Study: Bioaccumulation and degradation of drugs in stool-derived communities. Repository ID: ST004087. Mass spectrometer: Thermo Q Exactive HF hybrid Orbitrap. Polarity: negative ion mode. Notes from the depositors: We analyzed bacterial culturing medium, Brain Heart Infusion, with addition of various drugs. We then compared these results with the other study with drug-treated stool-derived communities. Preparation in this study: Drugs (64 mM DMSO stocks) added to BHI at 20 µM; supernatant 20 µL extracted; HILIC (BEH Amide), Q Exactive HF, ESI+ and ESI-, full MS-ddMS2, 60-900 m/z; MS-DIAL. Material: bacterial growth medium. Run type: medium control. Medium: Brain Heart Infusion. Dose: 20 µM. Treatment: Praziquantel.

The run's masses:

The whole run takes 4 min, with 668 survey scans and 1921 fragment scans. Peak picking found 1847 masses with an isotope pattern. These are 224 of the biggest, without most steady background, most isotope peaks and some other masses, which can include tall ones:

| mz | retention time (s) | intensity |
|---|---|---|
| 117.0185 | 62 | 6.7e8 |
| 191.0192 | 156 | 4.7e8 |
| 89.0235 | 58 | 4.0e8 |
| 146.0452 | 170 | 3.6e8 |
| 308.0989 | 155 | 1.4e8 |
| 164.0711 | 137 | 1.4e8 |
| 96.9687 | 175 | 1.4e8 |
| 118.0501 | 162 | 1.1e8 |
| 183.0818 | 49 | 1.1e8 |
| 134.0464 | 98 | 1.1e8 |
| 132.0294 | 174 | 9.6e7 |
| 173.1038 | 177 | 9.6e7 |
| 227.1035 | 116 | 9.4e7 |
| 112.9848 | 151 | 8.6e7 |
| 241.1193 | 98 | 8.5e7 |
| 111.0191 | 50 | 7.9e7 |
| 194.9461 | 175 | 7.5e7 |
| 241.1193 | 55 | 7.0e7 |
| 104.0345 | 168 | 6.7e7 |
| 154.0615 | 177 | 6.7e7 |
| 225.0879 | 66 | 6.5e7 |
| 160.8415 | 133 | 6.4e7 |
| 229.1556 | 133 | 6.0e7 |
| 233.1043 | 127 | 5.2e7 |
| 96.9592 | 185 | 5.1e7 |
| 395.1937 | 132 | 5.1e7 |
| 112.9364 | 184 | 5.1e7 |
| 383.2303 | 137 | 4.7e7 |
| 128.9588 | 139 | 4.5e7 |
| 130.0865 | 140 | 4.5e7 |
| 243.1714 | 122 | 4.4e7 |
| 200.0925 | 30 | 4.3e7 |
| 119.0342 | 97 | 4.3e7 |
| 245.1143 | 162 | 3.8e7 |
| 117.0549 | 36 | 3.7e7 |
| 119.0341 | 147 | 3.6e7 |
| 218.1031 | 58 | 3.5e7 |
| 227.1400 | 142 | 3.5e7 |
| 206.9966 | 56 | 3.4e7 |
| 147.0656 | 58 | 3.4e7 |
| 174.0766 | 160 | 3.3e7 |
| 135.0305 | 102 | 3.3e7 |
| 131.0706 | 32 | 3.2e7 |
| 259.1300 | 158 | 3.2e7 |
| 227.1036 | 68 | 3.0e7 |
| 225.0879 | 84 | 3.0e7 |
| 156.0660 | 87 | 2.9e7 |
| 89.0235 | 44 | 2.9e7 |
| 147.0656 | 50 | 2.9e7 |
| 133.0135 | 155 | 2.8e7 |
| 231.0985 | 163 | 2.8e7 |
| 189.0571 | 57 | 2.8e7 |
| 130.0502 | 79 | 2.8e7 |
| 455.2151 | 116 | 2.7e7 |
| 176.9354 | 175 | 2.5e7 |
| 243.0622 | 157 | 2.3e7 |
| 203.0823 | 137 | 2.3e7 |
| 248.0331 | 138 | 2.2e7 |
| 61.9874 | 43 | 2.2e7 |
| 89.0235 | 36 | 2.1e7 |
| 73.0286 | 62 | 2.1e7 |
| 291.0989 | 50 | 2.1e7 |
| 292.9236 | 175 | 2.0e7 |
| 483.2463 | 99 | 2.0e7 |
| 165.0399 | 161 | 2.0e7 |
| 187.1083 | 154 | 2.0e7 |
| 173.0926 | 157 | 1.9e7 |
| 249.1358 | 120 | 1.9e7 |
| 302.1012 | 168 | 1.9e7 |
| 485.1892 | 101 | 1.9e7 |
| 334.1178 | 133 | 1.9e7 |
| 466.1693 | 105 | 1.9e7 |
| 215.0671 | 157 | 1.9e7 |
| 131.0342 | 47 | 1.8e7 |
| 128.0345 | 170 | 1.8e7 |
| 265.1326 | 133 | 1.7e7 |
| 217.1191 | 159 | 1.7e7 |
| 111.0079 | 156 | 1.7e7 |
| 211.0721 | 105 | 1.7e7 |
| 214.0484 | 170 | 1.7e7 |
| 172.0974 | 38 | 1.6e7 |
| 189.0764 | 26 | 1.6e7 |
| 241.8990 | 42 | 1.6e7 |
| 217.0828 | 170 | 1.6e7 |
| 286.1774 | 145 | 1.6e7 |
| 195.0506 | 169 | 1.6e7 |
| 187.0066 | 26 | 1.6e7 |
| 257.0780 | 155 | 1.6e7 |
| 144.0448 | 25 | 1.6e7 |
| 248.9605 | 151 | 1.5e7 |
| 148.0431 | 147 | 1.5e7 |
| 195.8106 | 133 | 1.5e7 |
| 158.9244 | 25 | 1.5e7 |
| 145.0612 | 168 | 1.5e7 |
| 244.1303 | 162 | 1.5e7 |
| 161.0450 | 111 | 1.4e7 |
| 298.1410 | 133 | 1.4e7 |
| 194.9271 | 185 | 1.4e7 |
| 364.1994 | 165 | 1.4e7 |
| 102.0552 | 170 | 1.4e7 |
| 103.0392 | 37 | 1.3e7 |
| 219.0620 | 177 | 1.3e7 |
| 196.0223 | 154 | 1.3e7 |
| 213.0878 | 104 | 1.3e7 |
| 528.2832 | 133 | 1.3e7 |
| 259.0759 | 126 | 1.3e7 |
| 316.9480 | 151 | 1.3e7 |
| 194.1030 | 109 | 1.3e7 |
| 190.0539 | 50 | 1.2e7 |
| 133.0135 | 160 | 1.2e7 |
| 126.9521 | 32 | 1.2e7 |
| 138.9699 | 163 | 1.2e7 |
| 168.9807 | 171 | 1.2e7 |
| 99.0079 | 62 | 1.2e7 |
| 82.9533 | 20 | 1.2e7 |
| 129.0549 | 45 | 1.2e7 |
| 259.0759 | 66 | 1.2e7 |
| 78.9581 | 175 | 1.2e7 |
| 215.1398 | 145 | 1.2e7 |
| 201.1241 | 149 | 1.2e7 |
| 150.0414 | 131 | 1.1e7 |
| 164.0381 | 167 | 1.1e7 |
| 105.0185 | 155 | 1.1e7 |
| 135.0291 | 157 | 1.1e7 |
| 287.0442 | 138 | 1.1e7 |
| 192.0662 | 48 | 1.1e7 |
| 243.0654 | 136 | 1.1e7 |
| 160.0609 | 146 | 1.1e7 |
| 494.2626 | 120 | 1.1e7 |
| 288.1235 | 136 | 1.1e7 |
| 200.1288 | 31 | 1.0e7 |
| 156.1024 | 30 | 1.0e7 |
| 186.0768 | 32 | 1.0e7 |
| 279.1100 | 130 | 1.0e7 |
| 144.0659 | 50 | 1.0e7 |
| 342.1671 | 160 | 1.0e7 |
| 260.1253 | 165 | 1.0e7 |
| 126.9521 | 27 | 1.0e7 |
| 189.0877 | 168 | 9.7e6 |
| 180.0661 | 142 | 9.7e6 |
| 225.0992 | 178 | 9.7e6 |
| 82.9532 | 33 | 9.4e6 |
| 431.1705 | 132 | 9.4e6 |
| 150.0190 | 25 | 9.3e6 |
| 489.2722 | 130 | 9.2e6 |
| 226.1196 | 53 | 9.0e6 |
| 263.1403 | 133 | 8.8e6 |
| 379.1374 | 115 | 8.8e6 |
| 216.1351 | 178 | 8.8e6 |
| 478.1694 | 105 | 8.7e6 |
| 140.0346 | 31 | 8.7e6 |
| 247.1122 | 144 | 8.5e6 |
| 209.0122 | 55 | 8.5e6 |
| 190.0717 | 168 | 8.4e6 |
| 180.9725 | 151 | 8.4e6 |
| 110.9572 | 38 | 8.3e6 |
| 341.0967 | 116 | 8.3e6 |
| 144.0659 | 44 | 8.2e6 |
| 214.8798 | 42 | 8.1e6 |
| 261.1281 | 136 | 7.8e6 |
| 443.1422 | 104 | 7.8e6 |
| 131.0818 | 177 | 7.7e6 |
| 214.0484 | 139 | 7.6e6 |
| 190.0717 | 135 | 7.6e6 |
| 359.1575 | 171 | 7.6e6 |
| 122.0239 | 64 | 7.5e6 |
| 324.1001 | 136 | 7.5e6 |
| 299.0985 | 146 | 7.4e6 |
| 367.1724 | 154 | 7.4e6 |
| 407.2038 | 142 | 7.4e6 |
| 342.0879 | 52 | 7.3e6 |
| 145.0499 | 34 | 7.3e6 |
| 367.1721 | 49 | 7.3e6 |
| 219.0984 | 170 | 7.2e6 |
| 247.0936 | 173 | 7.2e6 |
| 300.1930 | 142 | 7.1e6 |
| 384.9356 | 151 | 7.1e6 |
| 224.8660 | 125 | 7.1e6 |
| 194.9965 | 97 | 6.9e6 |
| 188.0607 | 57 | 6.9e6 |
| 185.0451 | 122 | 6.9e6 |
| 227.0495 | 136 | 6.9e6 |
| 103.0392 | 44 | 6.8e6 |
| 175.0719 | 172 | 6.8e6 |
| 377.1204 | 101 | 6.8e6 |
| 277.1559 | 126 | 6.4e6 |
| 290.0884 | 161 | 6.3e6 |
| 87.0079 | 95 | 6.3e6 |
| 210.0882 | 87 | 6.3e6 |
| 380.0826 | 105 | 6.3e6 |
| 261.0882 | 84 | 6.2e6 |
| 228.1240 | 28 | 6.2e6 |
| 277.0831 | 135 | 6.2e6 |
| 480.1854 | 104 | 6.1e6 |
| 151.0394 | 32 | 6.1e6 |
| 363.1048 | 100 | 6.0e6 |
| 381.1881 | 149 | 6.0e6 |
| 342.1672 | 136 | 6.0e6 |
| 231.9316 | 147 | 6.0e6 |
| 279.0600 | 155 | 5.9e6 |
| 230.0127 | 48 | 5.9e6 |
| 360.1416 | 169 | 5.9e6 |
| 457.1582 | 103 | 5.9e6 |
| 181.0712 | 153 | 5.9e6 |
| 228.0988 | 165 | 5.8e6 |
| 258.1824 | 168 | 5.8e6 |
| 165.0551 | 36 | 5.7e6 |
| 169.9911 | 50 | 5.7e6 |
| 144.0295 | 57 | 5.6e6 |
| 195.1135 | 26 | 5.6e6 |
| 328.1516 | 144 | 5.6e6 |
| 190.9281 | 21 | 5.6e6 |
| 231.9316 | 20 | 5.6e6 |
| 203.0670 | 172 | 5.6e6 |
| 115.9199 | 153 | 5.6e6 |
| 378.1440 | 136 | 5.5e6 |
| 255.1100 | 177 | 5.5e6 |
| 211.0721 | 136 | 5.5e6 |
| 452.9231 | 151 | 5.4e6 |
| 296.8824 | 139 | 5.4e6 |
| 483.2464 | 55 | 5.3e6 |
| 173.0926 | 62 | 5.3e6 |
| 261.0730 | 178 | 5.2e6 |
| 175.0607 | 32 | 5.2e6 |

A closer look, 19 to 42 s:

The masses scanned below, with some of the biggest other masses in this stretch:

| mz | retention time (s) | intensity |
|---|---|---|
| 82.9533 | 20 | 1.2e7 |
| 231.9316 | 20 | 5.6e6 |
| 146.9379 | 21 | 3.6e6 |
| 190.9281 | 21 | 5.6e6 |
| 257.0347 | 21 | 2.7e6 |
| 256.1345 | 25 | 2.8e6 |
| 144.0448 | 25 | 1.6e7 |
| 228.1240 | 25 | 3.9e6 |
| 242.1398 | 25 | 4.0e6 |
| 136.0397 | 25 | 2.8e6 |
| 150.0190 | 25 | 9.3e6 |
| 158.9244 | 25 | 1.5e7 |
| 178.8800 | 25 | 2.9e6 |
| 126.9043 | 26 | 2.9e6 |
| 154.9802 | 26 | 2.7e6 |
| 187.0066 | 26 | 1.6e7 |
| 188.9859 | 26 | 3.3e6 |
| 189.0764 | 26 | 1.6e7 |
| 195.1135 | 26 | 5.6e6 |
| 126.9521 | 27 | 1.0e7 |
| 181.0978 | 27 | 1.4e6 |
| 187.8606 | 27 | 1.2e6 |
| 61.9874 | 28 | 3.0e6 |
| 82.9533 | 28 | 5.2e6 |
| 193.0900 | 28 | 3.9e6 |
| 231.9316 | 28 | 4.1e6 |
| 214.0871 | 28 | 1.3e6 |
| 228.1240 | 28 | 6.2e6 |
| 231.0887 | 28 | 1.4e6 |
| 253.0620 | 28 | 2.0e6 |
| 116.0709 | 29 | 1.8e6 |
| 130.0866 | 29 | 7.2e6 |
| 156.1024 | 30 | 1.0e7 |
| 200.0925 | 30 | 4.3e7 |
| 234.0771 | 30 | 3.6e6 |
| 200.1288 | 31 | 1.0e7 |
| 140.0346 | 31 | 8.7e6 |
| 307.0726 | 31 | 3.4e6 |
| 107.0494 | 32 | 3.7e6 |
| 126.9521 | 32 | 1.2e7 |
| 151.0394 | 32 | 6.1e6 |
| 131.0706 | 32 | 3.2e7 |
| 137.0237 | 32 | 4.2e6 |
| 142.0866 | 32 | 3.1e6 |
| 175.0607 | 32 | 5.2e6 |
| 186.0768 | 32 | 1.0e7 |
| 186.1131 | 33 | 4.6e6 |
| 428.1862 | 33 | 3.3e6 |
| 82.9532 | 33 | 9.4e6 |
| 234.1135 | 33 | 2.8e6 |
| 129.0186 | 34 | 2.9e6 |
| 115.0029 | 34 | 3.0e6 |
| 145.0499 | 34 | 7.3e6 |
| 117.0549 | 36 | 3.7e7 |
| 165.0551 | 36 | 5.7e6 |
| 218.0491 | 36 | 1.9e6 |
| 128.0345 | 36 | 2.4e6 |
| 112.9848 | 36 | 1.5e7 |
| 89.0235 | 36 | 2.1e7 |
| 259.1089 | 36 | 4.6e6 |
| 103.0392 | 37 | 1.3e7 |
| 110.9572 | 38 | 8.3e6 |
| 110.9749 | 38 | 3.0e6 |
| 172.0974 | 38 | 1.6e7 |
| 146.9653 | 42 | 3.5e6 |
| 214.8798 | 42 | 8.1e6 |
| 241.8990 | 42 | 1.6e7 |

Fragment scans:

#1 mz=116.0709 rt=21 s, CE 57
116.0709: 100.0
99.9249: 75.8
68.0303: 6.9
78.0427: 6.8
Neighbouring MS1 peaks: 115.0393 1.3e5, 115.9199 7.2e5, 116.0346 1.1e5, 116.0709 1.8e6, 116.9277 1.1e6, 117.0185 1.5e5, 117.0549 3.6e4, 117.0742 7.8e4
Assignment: Best ion formula, uncertain: C5H10NO2-.

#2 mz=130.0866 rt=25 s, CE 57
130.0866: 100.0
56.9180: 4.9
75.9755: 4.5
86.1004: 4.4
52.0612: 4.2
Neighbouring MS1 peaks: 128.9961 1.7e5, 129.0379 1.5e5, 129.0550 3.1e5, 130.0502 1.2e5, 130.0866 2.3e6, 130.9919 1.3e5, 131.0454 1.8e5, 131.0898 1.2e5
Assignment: Best ion formula, uncertain: C6H12NO2-.

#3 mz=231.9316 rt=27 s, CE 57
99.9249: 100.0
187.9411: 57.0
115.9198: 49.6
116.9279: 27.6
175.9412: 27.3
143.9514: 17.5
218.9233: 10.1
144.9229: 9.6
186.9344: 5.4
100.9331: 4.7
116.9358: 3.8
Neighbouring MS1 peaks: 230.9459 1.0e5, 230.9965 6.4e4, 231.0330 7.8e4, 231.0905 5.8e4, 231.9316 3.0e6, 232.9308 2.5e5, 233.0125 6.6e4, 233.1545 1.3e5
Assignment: Reads as inorganic or metal-containing ion.

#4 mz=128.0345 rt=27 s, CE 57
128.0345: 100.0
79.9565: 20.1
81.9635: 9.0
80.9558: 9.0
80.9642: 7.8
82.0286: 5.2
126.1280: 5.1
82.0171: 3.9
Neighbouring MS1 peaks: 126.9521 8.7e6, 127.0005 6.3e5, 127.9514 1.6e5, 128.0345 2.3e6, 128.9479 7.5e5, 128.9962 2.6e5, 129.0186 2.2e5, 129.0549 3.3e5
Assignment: Best ion formula, uncertain: C5H6NO3-.

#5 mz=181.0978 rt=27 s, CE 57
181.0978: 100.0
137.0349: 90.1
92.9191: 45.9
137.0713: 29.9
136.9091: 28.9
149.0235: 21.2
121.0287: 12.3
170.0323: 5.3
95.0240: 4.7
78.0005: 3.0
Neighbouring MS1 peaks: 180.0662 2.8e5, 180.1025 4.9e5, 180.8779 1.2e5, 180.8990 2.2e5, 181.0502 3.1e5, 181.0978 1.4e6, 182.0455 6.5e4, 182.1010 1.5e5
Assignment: C9H13N2O2-; most likely C9H14N2O2 as [M-H]-. No structure assigned.
Peak assignments:
  181.0978: precursor
  137.0713: C7H9N2O-
  137.0349: C6H5N2O2-
  121.0287: C7H5O2-
  95.0240: C4H3N2O-
Chance of each structure for C9H14N2O2 [M-H]-:
  26% 5-pentan-2-yl-1H-pyrimidine-2,4-dione, CCCC(C)c1c[nH]c(=O)[nH]c1=O
  7% CCC1(CC)C(=O)NC(=O)N=C1C (in silico)
  5% 6-methyl-5-(2-methylpropyl)-1H-pyrimidine-2,4-dione, Cc1[nH]c(=O)[nH]c(=O)c1CC(C)C
  3% 5,5-diethyl-2-methyl-1H-pyrimidine-4,6-dione, CCC1(CC)C(=O)N=C(C)NC1=O
  59% not listed

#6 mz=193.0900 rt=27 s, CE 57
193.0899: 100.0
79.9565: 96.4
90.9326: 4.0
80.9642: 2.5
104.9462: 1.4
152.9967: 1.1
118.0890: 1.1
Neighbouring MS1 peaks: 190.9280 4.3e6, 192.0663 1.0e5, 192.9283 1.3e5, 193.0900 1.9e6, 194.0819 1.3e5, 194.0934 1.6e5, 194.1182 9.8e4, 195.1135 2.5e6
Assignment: Tentatively octane-1-sulfonic acid, CCCCCCCCS(=O)(=O)O (C8H18O3S, [M-H]-). Class: Organic sulfonic acids and derivatives.
Chance of each structure for C8H18O3S [M-H]-:
  66% octane-1-sulfonic acid, CCCCCCCCS(=O)(=O)O
  34% not listed

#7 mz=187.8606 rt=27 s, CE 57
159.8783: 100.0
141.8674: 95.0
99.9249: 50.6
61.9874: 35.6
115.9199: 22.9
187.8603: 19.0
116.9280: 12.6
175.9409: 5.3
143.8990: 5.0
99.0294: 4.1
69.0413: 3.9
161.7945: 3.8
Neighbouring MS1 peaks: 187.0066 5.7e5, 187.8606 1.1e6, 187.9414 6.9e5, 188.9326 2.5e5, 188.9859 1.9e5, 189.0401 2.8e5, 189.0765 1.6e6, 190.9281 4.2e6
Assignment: Reads as inorganic or metal-containing ion.

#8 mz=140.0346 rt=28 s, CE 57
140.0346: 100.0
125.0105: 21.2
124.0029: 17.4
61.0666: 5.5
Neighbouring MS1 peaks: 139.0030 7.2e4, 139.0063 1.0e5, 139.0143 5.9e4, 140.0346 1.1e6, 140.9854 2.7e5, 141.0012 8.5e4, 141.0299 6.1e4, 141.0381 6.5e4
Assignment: C6H6NO3-; most likely C6H7NO3 as [M-H]-. No structure assigned.
Chance of each structure for C6H7NO3 [M-H]-:
  13% 3-ethyl-4-hydroxypyrrole-2,5-dione, CCC1=C(O)C(=O)NC1=O
  4% 3-hydroxy-4-methoxy-1H-pyridin-2-one, COc1cc[nH]c(=O)c1O
  3% 3-methoxy-4-methylpyrrole-2,5-dione, COC1=C(C)C(=O)NC1=O
  80% not listed

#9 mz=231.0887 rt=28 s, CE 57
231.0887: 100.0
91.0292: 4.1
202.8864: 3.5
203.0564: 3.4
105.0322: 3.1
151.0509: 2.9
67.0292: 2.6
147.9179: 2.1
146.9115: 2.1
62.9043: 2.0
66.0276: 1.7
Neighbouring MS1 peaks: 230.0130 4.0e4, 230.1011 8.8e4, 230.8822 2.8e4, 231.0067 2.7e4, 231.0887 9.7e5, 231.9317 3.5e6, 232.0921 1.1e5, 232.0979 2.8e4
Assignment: Best ion formula, uncertain: C11H11N4O2-.
Peak assignments:
  231.0887: precursor
  203.0564: C9H7N4O2-
  151.0509: C7H7N2O2-
  91.0292: C5H3N2-
  67.0292: C3H3N2-
Chance of each structure for C11H12N4O2 [M-H]-:
  20% O=C1NC(=Cc2c[nH]cn2)C(=O)N2CCCC12 (in silico)
  80% not listed

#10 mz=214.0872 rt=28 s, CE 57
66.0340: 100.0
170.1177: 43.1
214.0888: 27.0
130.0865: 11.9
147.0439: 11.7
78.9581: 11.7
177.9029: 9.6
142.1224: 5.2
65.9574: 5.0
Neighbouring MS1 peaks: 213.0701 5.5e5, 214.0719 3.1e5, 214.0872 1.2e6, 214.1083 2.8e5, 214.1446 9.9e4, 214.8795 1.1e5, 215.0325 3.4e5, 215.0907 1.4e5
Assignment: [M-H]- of C13H13NO2, probably 3-phenyl-2-pyrrolylpropanoic acid, O=C(O)C(Cc1ccccc1)n1cccc1.
Peak assignments:
  147.0439: C9H7O2- from *C(Cc1ccccc1)C(=O)O
  66.0340: C4H4N- from *n1cccc1
Chance of each structure for C13H13NO2 [M-H]-:
  79% 3-phenyl-2-pyrrolylpropanoic acid, O=C(O)C(Cc1ccccc1)n1cccc1
  21% not listed

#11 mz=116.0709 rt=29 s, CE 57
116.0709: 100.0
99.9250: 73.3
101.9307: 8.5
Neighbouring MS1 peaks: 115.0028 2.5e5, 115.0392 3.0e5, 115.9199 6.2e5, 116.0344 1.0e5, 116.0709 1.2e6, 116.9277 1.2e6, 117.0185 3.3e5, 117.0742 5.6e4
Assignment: Composition C5H10NO2-; not identified further. This scan alone may not settle the call.

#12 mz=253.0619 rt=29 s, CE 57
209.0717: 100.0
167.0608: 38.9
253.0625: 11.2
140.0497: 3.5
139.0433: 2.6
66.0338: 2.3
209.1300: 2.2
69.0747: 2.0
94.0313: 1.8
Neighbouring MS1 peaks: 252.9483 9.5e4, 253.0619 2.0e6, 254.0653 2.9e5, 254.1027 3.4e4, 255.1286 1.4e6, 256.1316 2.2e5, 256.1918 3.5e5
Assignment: Tentatively 9H-Pyrido(3,4-b)indole-3-carboxylic acid, 1-acetyl-, CC(=O)c1nc(C(=O)O)cc2c1[nH]c1ccccc12 (C14H10N2O3, [M-H]-). Class: Harmala alkaloids.
Peak assignments:
  253.0625: precursor
  209.0717: C13H9N2O-
  167.0608: C11H7N2-
Chance of each structure for C14H10N2O3 [M-H]-:
  65% 9H-Pyrido(3,4-b)indole-3-carboxylic acid, 1-acetyl-, CC(=O)c1nc(C(=O)O)cc2c1[nH]c1ccccc12
  6% 1-acetylpyrido[3,4-b]indole-1-carboxylic acid, CC(=O)C1(C(=O)O)N=CC=C2C1=Nc1ccccc12
  3% 6-acetyl-9H-pyrido[3,4-b]indole-3-carboxylic acid, CC(=O)c1ccc2[nH]c3cnc(C(=O)O)cc3c2c1
  26% not listed

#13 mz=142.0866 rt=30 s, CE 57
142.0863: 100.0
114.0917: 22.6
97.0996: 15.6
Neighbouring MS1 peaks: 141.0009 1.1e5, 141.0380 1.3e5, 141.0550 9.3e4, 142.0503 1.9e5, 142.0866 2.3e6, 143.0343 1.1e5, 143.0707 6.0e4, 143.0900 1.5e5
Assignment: Composition C7H12NO2-; not identified further. May be an in-source fragment.
Peak assignments:
  142.0863: precursor
  114.0917: C6H12NO-

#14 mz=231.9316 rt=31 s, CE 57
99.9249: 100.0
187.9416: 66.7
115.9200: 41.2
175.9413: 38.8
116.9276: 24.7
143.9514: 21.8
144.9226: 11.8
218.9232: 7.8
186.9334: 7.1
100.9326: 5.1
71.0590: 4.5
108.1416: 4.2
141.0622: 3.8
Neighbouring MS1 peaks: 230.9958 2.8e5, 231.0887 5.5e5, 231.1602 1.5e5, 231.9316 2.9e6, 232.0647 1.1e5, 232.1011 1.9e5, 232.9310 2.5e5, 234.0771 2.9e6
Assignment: Reads as inorganic or metal-containing ion.

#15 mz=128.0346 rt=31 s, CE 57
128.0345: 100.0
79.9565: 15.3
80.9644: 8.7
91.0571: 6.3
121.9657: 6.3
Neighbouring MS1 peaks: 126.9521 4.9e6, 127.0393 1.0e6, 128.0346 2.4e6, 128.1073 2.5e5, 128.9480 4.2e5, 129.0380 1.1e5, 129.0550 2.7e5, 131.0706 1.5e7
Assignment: Best ion formula, uncertain: C5H6NO3-.

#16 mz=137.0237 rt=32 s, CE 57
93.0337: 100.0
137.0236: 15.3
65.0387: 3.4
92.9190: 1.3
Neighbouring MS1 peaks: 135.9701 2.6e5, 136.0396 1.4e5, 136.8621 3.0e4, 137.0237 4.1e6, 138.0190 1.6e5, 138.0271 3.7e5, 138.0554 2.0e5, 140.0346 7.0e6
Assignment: C7H5O3-; most likely C7H6O3 as [M-H]-. No structure assigned.
Peak assignments:
  137.0236: precursor
  93.0337: C6H5O-
Chance of each structure for C7H6O3 [M-H]-:
  49% Salicylic acid, O=C(O)c1ccccc1O
  18% 4-Hydroxybenzoic acid, O=C(O)c1ccc(O)cc1
  33% not listed

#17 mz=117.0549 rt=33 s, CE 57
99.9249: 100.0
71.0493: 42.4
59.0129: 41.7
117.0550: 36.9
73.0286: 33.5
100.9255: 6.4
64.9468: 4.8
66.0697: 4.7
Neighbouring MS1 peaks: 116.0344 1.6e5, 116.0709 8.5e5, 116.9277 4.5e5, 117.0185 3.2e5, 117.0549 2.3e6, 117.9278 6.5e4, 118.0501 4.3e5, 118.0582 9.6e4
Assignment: Composition C5H9O3-; not identified further.
Peak assignments:
  117.0550: precursor
  73.0286: C3H5O2-
  71.0493: C4H7O-
  59.0129: C2H3O2-

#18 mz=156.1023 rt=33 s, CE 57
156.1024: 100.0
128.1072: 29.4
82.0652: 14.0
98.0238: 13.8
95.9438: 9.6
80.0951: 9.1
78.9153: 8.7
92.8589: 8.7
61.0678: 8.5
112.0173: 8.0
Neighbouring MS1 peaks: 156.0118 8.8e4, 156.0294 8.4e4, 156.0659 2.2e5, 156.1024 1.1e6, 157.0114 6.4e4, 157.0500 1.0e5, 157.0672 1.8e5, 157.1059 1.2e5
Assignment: Best ion formula, uncertain: C8H14NO2-.
Peak assignments:
  156.1024: precursor
  128.1072: C7H14NO-
  98.0238: C4H4NO2-
  82.0652: C5H8N-

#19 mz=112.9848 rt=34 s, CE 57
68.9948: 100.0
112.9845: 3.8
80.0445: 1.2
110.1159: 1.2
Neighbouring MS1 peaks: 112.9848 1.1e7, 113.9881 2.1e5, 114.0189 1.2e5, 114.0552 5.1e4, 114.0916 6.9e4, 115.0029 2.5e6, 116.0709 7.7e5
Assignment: [M-H]- of C2HF3O2, probably Trifluoroacetic acid, O=C(O)C(F)(F)F.
Peak assignments:
  112.9845: precursor
  68.9948: CF3-
Chance of each structure for C2HF3O2 [M-H]-:
  77% Trifluoroacetic acid, O=C(O)C(F)(F)F
  23% not listed

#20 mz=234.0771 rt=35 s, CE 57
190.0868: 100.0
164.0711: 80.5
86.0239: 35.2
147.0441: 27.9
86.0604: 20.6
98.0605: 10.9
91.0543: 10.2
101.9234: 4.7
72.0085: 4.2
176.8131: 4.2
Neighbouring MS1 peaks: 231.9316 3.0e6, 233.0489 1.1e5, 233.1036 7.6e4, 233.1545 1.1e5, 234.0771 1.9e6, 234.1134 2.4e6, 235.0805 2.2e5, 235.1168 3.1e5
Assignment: C12H12NO4-; most likely C12H13NO4 as [M-H]-. No structure assigned. Class: Carboxylic acids and derivatives.
Peak assignments:
  190.0868: C11H12NO2-
  164.0711: C9H10NO2-
  147.0441: C9H7O2-
  98.0605: C5H8NO-
  91.0543: C7H7-
  86.0604: C4H8NO-
  86.0239: C3H4NO2-
  72.0085: C2H2NO2-
Chance of each structure for C12H13NO4 [M-H]-:
  29% 2-(2-oxopropanoylamino)-3-phenylpropanoic acid, CC(=O)C(=O)NC(Cc1ccccc1)C(=O)O
  5% 2-[[(2S)-oxirane-2-carbonyl]amino]-3-phenylpropanoic acid, O=C(O)C(Cc1ccccc1)NC(=O)C1CO1
  4% 2-(2-carboxyethylideneamino)-3-phenylpropanoic acid, O=C(O)CC=NC(Cc1ccccc1)C(=O)O
  62% not listed

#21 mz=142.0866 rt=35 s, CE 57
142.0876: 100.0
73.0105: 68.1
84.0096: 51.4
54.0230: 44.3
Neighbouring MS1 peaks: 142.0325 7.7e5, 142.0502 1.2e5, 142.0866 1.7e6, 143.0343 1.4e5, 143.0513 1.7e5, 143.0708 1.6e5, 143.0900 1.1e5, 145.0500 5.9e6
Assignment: Composition C7H12NO2-; not identified further. This scan alone may not settle the call.

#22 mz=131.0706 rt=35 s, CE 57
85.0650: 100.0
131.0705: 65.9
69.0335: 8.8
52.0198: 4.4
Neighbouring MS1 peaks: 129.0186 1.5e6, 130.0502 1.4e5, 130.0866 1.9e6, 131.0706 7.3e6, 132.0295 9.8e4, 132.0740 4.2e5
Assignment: Composition C6H11O3-; not identified further.
Peak assignments:
  131.0705: precursor
  85.0650: C5H9O-
  69.0335: C4H5O-

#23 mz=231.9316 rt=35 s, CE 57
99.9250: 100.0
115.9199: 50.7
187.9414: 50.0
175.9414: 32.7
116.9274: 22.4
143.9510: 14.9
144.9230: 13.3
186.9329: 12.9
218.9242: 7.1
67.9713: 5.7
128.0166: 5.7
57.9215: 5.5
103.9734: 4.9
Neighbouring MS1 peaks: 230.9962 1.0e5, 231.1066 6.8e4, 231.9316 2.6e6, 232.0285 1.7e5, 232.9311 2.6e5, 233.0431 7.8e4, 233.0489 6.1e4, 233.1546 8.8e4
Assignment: Reads as inorganic or metal-containing ion.

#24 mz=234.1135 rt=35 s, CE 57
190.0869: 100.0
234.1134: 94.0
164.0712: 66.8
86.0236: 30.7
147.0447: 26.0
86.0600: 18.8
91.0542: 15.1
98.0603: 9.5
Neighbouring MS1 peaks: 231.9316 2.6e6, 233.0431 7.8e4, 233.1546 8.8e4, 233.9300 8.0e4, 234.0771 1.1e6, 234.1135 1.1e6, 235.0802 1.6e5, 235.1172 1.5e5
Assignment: [M-H]- of C13H17NO3, probably Phe-C4:0, CCCC(=O)NC(Cc1ccccc1)C(=O)O. Class: Carboxylic acids and derivatives. The spectrum may be mixed.
Peak assignments:
  234.1134: precursor
  190.0869: C11H12NO2-
  164.0712: C9H10NO2- from *NC(Cc1ccccc1)C(=O)O
  147.0447: C9H7O2- from *C(Cc1ccccc1)C(=O)O
  98.0603: C5H8NO-
  91.0542: C7H7- from *Cc1ccccc1
  86.0600: C4H8NO- from *NC(=O)CCC
  86.0236: C3H4NO2-
Chance of each structure for C13H17NO3 [M-H]-:
  79% Phe-C4:0, CCCC(=O)NC(Cc1ccccc1)C(=O)O
  10% 2-(2-methylpropanoylamino)-3-phenylpropanoic acid, CC(C)C(=O)NC(Cc1ccccc1)C(=O)O
  11% not listed

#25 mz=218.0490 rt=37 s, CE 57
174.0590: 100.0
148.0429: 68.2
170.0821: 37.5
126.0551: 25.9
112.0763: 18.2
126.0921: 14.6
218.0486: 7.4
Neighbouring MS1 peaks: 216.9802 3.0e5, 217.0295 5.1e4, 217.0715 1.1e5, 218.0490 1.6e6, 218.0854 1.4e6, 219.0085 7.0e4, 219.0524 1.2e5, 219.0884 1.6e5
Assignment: C8H12NO4S-; most likely C8H13NO4S as [M-H]-. No structure assigned. Class: Carboxylic acids and derivatives.
Peak assignments:
  218.0486: precursor
  174.0590: C7H12NO2S-
  170.0821: C8H12NO3-
  148.0429: C5H10NO2S-
  126.0921: C7H12NO-
  126.0551: C6H8NO2-
  112.0763: C6H10NO-
Chance of each structure for C8H13NO4S [M-H]-:
  21% CSCCC(NC(=O)C(C)=O)C(=O)O (in silico)
  79% not listed

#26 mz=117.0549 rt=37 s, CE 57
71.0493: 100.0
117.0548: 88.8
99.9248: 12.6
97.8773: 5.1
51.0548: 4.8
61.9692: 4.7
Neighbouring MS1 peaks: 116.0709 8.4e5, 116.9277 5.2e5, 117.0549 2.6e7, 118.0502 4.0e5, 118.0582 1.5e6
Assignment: Composition C5H9O3-; not identified further.
Peak assignments:
  117.0548: precursor
  71.0493: C4H7O-

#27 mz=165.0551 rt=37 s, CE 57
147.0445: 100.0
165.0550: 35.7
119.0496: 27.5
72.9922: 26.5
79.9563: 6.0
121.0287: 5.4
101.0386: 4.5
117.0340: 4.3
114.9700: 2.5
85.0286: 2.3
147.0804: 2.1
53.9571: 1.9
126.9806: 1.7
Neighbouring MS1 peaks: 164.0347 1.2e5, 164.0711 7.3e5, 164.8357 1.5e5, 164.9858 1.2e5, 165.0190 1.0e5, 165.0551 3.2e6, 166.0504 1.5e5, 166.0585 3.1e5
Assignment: Composition C9H9O3-; not identified further.
Peak assignments:
  165.0550: precursor
  147.0445: C9H7O2-
  121.0287: C7H5O2-
  119.0496: C8H7O-
  117.0340: C8H5O-
  101.0386: C8H5-
  72.9922: C2HO3-

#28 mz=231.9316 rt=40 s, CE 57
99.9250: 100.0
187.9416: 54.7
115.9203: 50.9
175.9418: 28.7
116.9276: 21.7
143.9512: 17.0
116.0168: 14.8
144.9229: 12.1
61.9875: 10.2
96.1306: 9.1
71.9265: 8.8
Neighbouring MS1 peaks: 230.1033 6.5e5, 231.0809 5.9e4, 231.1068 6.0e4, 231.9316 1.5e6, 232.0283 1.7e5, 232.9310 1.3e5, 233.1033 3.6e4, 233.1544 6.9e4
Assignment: Reads as inorganic or metal-containing ion.

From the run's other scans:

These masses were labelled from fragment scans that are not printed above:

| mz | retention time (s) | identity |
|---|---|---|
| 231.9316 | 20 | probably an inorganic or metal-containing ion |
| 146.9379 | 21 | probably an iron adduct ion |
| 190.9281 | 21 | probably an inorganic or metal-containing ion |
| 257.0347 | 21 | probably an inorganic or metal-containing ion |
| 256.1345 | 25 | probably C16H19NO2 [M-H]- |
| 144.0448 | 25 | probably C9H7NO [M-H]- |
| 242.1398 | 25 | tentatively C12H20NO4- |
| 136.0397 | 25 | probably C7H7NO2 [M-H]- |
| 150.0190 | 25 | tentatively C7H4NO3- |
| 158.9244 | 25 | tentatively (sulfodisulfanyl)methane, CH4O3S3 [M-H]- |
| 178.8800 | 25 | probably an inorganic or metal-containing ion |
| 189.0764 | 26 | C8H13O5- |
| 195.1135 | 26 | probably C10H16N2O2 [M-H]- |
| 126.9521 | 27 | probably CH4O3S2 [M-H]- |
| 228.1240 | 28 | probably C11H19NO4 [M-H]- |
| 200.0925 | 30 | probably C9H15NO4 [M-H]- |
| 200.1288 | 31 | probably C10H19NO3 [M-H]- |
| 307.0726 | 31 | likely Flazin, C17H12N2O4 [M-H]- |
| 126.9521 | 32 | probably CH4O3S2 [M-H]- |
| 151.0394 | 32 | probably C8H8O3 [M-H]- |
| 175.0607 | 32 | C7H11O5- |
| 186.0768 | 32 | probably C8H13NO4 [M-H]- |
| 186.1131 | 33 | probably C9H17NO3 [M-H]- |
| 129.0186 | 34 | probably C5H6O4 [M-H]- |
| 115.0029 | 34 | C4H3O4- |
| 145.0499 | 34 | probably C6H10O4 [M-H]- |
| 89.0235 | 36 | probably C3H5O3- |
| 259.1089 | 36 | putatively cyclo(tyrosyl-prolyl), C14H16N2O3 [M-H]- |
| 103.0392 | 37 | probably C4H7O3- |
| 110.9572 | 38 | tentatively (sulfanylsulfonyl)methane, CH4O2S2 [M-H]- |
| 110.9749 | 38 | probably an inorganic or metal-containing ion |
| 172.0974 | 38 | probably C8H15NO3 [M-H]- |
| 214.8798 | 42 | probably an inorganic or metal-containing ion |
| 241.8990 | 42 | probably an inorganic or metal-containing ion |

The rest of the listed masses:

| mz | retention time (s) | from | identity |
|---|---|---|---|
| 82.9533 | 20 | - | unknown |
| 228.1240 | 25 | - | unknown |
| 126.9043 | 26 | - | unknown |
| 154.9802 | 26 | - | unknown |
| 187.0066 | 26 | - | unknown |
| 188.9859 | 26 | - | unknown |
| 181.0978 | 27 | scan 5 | probably C9H14N2O2 [M-H]- |
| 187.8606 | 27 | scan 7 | probably an inorganic or metal-containing ion |
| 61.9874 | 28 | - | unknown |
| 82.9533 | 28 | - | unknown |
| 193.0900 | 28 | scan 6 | tentatively octane-1-sulfonic acid, C8H18O3S [M-H]-, usually a lab contaminant |
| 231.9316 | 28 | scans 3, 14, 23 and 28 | probably an inorganic or metal-containing ion |
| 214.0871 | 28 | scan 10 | likely 3-phenyl-2-pyrrolylpropanoic acid, C13H13NO2 [M-H]- |
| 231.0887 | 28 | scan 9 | tentatively C11H11N4O2- |
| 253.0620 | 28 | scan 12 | tentatively 9H-Pyrido(3,4-b)indole-3-carboxylic acid, 1-acetyl-, C14H10N2O3 [M-H]- |
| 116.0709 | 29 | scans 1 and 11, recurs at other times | tentatively C5H10NO2- (perhaps background, or a peak's tail) |
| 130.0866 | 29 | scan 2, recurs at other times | tentatively C6H12NO2- (perhaps background, or a peak's tail) |
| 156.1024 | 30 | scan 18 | tentatively C8H14NO2- |
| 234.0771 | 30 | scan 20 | probably C12H13NO4 [M-H]- |
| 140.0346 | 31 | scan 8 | probably C6H7NO3 [M-H]- |
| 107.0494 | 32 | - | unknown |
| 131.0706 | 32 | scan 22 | C6H11O3- |
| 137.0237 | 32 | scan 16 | probably C7H6O3 [M-H]- |
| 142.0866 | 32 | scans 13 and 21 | probably C7H12NO2- |
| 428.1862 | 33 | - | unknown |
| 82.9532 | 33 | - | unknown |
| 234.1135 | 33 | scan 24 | likely Phe-C4:0, C13H17NO3 [M-H]- (the spectrum may be mixed) |
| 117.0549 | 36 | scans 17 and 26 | C5H9O3- |
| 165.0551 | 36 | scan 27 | C9H9O3- |
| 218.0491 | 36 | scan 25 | probably C8H13NO4S [M-H]- |
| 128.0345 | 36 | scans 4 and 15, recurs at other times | tentatively C5H6NO3- (perhaps background, or a peak's tail) |
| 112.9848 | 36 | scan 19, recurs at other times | likely Trifluoroacetic acid, C2HF3O2 [M-H]-, usually a lab contaminant (perhaps background, or a peak's tail) |
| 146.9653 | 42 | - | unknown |